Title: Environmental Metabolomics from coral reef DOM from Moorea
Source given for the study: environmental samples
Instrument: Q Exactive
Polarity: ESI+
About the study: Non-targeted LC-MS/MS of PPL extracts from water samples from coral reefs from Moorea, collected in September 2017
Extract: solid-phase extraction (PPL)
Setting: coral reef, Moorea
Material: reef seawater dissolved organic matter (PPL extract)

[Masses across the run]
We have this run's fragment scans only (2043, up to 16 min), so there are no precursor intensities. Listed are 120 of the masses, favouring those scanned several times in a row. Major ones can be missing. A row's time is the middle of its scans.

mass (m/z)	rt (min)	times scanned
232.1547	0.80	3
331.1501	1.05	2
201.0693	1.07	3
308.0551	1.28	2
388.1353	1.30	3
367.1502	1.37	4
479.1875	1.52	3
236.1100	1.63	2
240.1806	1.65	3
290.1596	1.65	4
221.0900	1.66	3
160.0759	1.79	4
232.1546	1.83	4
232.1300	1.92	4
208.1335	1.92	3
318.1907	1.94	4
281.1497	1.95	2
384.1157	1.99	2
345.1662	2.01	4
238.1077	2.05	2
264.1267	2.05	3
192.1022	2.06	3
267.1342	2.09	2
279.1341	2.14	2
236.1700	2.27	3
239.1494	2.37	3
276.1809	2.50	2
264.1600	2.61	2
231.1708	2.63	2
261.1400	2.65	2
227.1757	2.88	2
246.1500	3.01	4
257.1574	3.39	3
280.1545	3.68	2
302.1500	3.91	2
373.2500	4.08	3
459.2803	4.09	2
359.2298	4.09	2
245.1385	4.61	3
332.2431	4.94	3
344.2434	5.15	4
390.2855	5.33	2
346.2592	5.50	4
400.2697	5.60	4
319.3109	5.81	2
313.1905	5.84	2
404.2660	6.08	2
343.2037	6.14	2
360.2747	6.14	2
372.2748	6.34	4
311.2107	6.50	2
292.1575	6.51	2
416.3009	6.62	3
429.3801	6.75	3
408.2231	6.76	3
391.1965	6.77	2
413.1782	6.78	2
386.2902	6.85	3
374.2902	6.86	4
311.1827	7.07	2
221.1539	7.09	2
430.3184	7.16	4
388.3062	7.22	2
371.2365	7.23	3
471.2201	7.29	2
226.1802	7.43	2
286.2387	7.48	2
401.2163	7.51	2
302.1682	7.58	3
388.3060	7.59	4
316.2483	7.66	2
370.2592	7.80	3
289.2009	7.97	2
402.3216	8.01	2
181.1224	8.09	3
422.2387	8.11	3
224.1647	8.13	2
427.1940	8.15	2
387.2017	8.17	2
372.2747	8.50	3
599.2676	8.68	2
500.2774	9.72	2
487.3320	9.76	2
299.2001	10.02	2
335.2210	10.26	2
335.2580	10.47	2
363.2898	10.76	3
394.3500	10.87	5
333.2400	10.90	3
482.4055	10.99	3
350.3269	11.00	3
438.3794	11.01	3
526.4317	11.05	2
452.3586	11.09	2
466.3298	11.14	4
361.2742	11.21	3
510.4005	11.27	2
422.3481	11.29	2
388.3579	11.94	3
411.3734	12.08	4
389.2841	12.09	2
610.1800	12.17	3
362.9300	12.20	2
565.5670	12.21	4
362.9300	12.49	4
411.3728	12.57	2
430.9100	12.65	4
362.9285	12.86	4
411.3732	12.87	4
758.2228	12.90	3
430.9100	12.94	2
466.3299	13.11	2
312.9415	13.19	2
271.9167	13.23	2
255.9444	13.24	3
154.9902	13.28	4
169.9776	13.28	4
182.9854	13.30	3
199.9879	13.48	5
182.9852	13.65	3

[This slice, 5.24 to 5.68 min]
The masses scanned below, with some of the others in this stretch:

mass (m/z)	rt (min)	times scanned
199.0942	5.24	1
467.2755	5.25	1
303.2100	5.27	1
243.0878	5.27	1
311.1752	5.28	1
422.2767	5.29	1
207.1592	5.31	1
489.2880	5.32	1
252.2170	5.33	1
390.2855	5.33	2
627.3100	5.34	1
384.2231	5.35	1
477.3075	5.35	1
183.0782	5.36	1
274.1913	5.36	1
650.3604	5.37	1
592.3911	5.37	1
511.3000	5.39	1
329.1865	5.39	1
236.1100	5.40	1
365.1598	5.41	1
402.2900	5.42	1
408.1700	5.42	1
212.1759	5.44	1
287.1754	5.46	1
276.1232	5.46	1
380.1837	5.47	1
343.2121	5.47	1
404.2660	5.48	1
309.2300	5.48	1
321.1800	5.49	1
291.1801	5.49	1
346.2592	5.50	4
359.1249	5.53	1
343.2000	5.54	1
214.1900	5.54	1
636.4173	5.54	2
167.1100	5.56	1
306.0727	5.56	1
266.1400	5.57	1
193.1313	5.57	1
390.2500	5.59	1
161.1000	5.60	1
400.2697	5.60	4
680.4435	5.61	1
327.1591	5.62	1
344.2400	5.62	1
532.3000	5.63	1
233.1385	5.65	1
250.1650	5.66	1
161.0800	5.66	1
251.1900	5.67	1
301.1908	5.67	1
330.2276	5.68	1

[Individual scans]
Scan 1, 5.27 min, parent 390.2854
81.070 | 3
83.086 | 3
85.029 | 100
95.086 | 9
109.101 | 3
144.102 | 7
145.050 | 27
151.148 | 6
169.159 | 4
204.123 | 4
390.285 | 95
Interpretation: Fragments are those of a acylcarnitine. Mass fits CAR 13:0;O2, C20H39NO6, as [M+H]+. The places of the oxygens and of any double bond are not determined.
Annotated peaks:
  85.029 C4H5O2+
  95.086 C7H11+
  144.102 C7H14NO2+
  145.050 C6H9O4+
  151.148 C11H19+
  390.285 C20H40NO6+ (precursor)

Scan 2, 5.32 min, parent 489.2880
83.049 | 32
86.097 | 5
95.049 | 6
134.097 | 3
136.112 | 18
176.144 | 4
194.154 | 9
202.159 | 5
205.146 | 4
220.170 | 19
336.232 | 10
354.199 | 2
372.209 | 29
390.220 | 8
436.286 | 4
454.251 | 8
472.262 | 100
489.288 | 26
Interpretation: Mass differences fit NH3 to 472.262. Small ions: 136.112 C9H14N+, 95.049 C6H7O+, 86.097 C5H12N+, 83.049 C5H7O+. Ranked ion formulas (unconfirmed): C26H41N4O3S+ 0.23; C28H42ClN2O3+ 0.16; C29H37N4O3+ 0.14. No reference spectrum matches.

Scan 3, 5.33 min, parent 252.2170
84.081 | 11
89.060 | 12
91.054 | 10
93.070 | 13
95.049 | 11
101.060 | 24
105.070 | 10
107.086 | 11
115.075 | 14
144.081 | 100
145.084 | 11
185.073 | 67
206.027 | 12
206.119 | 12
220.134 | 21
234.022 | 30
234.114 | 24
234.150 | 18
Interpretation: Ion formula C12H30NO4+; adduct and structure open. This scan alone may not settle the call.

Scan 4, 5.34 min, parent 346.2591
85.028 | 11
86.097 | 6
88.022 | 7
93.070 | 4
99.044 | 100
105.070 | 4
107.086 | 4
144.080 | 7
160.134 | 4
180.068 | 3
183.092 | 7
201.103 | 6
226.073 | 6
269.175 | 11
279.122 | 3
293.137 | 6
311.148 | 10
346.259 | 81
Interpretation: Ion formula C18H36NO5+; adduct and structure open.
Annotated peaks:
  85.028 C4H5O2+
  86.097 C5H12N+
  93.070 C7H9+
  99.044 C5H7O2+
  107.086 C8H11+
  144.080 C10H10N+
  160.134 C8H18NO2+
  269.175 C15H25O4+
  346.259 C18H36NO5+ (precursor)

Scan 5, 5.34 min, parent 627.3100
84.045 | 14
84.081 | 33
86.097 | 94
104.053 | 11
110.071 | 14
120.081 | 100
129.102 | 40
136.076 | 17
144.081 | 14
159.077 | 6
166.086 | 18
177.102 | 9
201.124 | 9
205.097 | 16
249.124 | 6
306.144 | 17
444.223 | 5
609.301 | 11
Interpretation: Mass differences fit H2O to 609.301. Small ions: 144.081 C10H10N+, 136.076 C8H10NO+, 129.102 C6H13N2O+, 120.081 C8H10N+, 110.071 C5H8N3+, 86.097 C5H12N+, 84.081 C5H10N+, 84.045 C4H6NO+. Possible markers: 136.076 (tyrosine immonium), 120.081 (phenylalanine immonium), 86.097 (leucine or isoleucine immonium). Ranked ion formulas (unconfirmed): C26H43N8O10+ 0.10; C34H47N2O7S+ 0.09. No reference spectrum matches.

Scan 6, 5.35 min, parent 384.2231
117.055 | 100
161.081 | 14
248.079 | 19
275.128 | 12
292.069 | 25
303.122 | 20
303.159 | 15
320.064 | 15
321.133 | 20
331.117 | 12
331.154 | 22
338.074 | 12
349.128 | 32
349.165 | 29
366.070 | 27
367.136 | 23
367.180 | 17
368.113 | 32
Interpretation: Likely formula C16H30O9 ([M+NH4]+, ion C16H34NO9+). Some main peaks are unassigned, so the spectrum may be mixed.

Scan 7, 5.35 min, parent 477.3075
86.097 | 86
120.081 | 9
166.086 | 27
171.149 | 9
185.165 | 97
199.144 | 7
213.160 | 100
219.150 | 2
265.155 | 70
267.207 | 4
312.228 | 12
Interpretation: Likely formula C25H40N4O5 ([M+H]+, ion C25H41N4O5+). Likely class: Polypeptides.
Annotated peaks:
  86.097 C5H12N+
  120.081 C8H10N+
  166.086 C9H12NO2+
  171.149 C9H19N2O+
  185.165 C10H21N2O+
  199.144 C10H19N2O2+
  213.160 C11H21N2O2+
  265.155 C14H21N2O3+
  267.207 C15H27N2O2+
  312.228 C16H30N3O3+
Ranked candidates for C25H40N4O5 [M+H]+:
  CC(C)CC(N)C(=O)NC(C(=O)NC(C(=O)NC(Cc1ccccc1)C(=O)O)C(C)C)C(C)C (in silico) 0.11
  CCC(C)C(N)C(=O)NC(C(=O)NC(C(=O)NC(Cc1ccccc1)C(=O)O)C(C)C)C(C)C (in silico) 0.07
  not listed 0.82

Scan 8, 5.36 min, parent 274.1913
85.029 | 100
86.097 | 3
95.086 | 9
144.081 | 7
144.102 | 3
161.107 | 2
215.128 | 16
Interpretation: Small ions: 144.081 C10H10N+, 95.086 C7H11+. No confident formula. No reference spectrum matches.

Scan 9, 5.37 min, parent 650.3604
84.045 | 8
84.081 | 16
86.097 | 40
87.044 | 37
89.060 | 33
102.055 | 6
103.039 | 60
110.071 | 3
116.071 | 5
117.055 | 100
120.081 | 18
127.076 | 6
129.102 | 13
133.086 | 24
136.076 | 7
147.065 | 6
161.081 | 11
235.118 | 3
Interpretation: Ion formula C27H56NO16+; adduct and structure open. Likely class: Carboxylic acids and derivatives.
Annotated peaks:
  87.044 C4H7O2+
  89.060 C4H9O2+
  103.039 C4H7O3+
  117.055 C5H9O3+
  127.076 C7H11O2+
  133.086 C6H13O3+
  147.065 C6H11O4+
  161.081 C7H13O4+

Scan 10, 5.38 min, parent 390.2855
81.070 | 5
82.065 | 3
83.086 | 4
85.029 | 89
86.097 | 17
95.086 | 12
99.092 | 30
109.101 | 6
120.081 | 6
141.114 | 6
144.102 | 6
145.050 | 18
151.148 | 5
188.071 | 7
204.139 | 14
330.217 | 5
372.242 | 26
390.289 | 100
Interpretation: acylcarnitine; CAR 13:0;O2; C20H39NO6; [M+H]+.
Annotated peaks:
  81.070 C6H9+
  83.086 C6H11+
  85.029 C4H5O2+
  86.097 C5H12N+
  95.086 C7H11+
  109.101 C8H13+
  120.081 C8H10N+
  144.102 C7H14NO2+
  145.050 C6H9O4+
  151.148 C11H19+
  204.139 C13H18NO+
  390.289 C20H40NO6+ (precursor)

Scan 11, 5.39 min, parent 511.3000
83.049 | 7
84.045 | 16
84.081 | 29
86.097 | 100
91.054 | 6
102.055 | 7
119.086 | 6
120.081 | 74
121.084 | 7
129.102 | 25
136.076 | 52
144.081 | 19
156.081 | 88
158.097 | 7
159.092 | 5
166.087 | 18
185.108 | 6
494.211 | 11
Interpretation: Small ions: 166.087 C9H12NO2+, 159.092 C10H11N2+, 158.097 C11H12N+, 156.081 C11H10N+, 144.081 C10H10N+, 136.076 C8H10NO+, 129.102 C6H13N2O+, 120.081 C8H10N+, 119.086 C9H11+, 102.055 C4H8NO2+, 91.054 C7H7+, 86.097 C5H12N+, 84.081 C5H10N+, 84.045 C4H6NO+, 83.049 C5H7O+. Possible markers: 136.076 (tyrosine immonium), 120.081 (phenylalanine immonium), 86.097 (leucine or isoleucine immonium). Ranked ion formulas (unconfirmed): C26H43N2O8+ 0.28; C30H43N2O3S+ 0.16. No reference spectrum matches.

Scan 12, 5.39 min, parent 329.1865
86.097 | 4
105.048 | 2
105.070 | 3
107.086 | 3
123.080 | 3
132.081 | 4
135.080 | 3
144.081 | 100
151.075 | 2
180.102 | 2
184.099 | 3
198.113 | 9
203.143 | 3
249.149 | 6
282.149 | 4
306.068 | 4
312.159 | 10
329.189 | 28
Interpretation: Likely formula C19H24N2O3 ([M+H]+, ion C19H25N2O3+).
Annotated peaks:
  132.081 C9H10N+
  144.081 C10H10N+
  198.113 C10H16NO3+
  249.149 C15H21O3+ (C4H4N2 lost)
  312.159 C19H22NO3+ (NH3 lost)
  329.189 C19H25N2O3+ (precursor)

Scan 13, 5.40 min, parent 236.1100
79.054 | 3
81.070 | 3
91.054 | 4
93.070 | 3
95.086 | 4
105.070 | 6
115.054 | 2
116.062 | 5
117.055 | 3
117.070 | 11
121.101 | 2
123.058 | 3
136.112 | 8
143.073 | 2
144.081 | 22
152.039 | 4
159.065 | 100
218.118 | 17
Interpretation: Small ions: 144.081 C10H10N+, 136.112 C9H14N+, 117.070 C9H9+, 105.070 C8H9+. No confident formula. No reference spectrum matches.

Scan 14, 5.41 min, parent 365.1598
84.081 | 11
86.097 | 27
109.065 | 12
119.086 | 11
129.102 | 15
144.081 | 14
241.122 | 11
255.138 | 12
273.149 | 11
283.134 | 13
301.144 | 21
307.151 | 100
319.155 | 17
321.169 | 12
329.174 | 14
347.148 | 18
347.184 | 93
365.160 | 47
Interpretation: Mass differences fit CH2O2 to 319.155, CH2O2 + H2O to 301.144. Small ions: 144.081 C10H10N+, 119.086 C9H11+, 109.065 C7H9O+, 86.097 C5H12N+, 84.081 C5H10N+. Possible markers: 86.097 (leucine or isoleucine immonium). No confident formula. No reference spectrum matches.

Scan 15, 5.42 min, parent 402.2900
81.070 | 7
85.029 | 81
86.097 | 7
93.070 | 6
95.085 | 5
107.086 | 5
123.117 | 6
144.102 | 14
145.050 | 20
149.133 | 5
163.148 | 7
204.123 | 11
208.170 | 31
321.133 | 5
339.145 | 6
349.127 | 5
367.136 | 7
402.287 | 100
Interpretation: Small ions: 163.148 C12H19+, 149.133 C11H17+, 144.102 C7H14NO2+, 123.117 C9H15+, 107.086 C8H11+, 95.085 C7H11+, 93.070 C7H9+, 86.097 C5H12N+, 85.029 C4H5O2+, 81.070 C6H9+. No confident formula. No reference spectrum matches.

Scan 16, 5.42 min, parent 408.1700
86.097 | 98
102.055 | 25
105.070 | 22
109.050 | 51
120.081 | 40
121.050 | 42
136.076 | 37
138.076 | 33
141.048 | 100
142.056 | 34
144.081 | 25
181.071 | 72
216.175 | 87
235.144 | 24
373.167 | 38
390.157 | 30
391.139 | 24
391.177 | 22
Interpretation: Small ions: 144.081 C10H10N+, 136.076 C8H10NO+, 120.081 C8H10N+, 109.050 C3H9O4+, 105.070 C8H9+, 102.055 C4H8NO2+, 86.097 C5H12N+. Possible markers: 136.076 (tyrosine immonium), 120.081 (phenylalanine immonium), 86.097 (leucine or isoleucine immonium). No confident formula. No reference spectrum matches.

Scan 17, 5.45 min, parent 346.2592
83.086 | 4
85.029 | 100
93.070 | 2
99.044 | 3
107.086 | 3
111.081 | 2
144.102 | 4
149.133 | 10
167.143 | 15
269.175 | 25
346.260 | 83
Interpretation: Level 3: CAR 11:0;O | C18H35NO5 | [M+H]+. Only the carbons, unsaturation and extra oxygens of the chain are known.
Annotated peaks:
  85.029 C4H5O2+
  149.133 C11H17+
  167.143 C11H19O+
  269.175 C15H25O4+
  346.260 C18H36NO5+ (precursor)

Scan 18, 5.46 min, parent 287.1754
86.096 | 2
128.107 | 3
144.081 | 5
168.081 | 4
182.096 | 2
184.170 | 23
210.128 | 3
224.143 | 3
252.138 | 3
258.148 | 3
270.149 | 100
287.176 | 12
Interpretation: Likely formula C17H22N2O2 ([M+H]+, ion C17H23N2O2+).
Annotated peaks:
  144.081 C10H10N+
  270.149 C17H20NO2+ (NH3 lost)
  287.176 C17H23N2O2+ (precursor)

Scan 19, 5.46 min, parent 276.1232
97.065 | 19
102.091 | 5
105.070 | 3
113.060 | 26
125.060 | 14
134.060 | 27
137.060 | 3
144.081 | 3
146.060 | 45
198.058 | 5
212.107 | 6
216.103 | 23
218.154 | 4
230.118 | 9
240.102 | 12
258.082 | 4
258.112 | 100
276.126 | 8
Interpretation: Likely formula C15H17NO4 ([M+H]+, ion C15H18NO4+).
Annotated peaks:
  97.065 C6H9O+
  102.091 C5H12NO+
  113.060 C6H9O2+
  125.060 C7H9O2+
  134.060 C8H8NO+
  146.060 C9H8NO+
  212.107 C14H14NO+ (CH2O2 + H2O lost)
  216.103 C13H14NO2+ (C2H4O2 lost)
  230.118 C14H16NO2+ (CH2O2 lost)
  240.102 C15H14NO2+ (2 H2O lost)
  258.112 C15H16NO3+ (H2O lost)
  276.126 C15H18NO4+ (precursor)

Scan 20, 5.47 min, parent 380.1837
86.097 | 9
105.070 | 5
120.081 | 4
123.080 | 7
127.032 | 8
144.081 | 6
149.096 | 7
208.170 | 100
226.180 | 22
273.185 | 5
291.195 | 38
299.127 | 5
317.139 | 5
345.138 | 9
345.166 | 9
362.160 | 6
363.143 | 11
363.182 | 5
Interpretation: Best ion formula, uncertain: C21H27NNaO4+.
Annotated peaks:
  86.097 C5H12N+
  105.070 C8H9+
  120.081 C8H10N+
  123.080 C8H11O+
  144.081 C10H10N+
  149.096 C10H13O+
  208.170 C13H22NO+
  226.180 C13H24NO2+
  273.185 C18H25O2+
  299.127 C18H19O4+ (C3H8NNa lost)

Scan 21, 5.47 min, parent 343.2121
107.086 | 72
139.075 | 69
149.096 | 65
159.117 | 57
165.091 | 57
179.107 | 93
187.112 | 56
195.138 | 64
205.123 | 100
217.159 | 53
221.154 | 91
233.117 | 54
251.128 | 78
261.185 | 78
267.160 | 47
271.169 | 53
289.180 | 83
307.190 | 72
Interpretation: Likely formula C18H30O6 ([M+H]+, ion C18H31O6+).
Annotated peaks:
  107.086 C8H11+
  139.075 C8H11O2+
  149.096 C10H13O+
  159.117 C12H15+
  165.091 C10H13O2+
  179.107 C11H15O2+
  187.112 C13H15O+
  195.138 C12H19O2+
  217.159 C15H21O+
  221.154 C14H21O2+
  261.185 C17H25O2+
  267.160 C15H23O4+ (C3H8O2 lost)
  271.169 C18H23O2+
  289.180 C18H25O3+ (3 H2O lost)
  307.190 C18H27O4+ (2 H2O lost)

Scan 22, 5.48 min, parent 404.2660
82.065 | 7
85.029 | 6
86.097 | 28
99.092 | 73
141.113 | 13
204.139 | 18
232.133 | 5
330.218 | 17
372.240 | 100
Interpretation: Likely formula C21H33N5O3 ([M+H]+, ion C21H34N5O3+). Likely class: Carboxylic acids and derivatives.
Annotated peaks:
  82.065 C5H8N+
  85.029 C4H5O2+
  86.097 C5H12N+
  99.092 C5H11N2+
  141.113 C6H13N4+
  204.139 C13H18NO+
  232.133 C14H18NO2+
  330.218 C19H28N3O2+ (C2H6N2O lost)
  372.240 C20H30N5O2+ (CH4O lost)

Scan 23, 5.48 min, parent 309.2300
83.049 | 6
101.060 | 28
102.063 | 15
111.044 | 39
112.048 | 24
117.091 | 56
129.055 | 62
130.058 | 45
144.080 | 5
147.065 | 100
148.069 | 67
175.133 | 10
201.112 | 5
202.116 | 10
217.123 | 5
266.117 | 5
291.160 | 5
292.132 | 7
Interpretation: Small ions: 117.091 C6H13O2+, 101.060 C5H9O2+, 83.049 C5H7O+. No confident formula. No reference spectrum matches.

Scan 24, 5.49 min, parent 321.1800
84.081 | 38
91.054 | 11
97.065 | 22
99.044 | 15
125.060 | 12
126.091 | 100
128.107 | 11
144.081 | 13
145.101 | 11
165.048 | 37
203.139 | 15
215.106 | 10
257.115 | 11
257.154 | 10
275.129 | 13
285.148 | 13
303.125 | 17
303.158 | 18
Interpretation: Likely formula C17H24N2O4 ([M+H]+, ion C17H25N2O4+).
Annotated peaks:
  84.081 C5H10N+
  91.054 C7H7+
  97.065 C6H9O+
  99.044 C5H7O2+
  125.060 C7H9O2+
  126.091 C7H12NO+
  128.107 C7H14NO+
  144.081 C10H10N+
  145.101 C11H13+
  203.139 C9H19N2O3+
  215.106 C14H15O2+
  275.129 C16H19O4+ (CH6N2 lost)

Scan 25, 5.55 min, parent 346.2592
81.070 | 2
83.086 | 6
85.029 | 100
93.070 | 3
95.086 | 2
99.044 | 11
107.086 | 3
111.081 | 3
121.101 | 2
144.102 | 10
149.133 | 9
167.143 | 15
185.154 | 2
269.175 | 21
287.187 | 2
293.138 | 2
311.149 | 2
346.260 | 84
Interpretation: acylcarnitine; CAR 11:0;O; C18H35NO5; [M+H]+. Only the carbons, unsaturation and extra oxygens of the chain are known.
Annotated peaks:
  83.086 C6H11+
  85.029 C4H5O2+
  99.044 C5H7O2+
  144.102 C7H14NO2+
  149.133 C11H17+
  167.143 C11H19O+
  269.175 C15H25O4+
  346.260 C18H36NO5+ (precursor)

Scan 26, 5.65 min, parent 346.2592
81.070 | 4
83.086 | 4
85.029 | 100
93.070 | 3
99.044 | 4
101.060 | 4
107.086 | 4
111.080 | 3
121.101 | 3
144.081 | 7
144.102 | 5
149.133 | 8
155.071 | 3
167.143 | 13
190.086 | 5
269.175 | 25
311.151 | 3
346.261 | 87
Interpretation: Fragments are those of a acylcarnitine. Mass fits CAR 11:0;O, C18H35NO5, as [M+H]+. Only the carbons, unsaturation and extra oxygens of the chain are known.
Annotated peaks:
  81.070 C6H9+
  83.086 C6H11+
  85.029 C4H5O2+
  99.044 C5H7O2+
  101.060 C5H9O2+
  107.086 C8H11+
  144.081 C10H10N+
  144.102 C7H14NO2+
  149.133 C11H17+
  167.143 C11H19O+
  269.175 C15H25O4+
  346.261 C18H36NO5+ (precursor)

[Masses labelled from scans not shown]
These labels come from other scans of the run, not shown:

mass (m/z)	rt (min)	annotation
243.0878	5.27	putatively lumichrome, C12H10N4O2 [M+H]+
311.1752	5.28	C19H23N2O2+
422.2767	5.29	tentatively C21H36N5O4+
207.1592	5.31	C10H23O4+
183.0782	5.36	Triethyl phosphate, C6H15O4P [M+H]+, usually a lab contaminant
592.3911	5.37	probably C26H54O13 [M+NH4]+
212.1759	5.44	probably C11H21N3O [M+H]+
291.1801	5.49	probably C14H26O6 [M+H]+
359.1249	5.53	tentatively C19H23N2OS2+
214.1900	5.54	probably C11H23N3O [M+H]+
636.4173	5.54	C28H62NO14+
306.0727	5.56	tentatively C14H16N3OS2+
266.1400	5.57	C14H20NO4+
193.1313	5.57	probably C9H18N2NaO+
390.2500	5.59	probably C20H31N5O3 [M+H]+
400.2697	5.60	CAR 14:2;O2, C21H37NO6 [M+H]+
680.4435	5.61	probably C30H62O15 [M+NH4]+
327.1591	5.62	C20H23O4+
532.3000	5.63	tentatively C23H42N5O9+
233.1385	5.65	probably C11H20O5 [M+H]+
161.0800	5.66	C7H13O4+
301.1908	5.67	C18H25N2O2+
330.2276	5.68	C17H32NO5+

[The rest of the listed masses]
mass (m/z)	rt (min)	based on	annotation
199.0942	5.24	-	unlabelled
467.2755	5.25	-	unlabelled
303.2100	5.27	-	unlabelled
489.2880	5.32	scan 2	unlabelled
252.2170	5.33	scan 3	probably C12H30NO4+
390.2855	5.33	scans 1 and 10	CAR 13:0;O2, C20H39NO6 [M+H]+
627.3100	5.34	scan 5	unlabelled
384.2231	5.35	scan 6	probably C16H30O9 [M+NH4]+ (the spectrum may be mixed)
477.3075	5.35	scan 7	probably C25H40N4O5 [M+H]+
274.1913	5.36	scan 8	unlabelled
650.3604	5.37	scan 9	C27H56NO16+
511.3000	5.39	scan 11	unlabelled
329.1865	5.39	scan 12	probably C19H24N2O3 [M+H]+
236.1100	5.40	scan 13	unlabelled
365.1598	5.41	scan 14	unlabelled
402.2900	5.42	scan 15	unlabelled
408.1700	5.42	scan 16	unlabelled
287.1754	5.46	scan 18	probably C17H22N2O2 [M+H]+
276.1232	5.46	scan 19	probably C15H17NO4 [M+H]+
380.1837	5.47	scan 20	tentatively C21H27NNaO4+
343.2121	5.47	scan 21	probably C18H30O6 [M+H]+
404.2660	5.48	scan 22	probably C21H33N5O3 [M+H]+
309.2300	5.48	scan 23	unlabelled
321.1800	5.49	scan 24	probably C17H24N2O4 [M+H]+
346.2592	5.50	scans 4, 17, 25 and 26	CAR 11:0;O, C18H35NO5 [M+H]+
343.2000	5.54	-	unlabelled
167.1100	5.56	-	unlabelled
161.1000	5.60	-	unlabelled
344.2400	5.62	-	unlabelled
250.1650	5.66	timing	probably [M+NH4]+ of the molecule that gives 233.1385 (C11H20O5)
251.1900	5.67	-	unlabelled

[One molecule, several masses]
- At 5.65 min, 2 masses probably come from one molecule, C11H20O5: 233.1385 [M+H]+ and 250.1650 [M+NH4]+.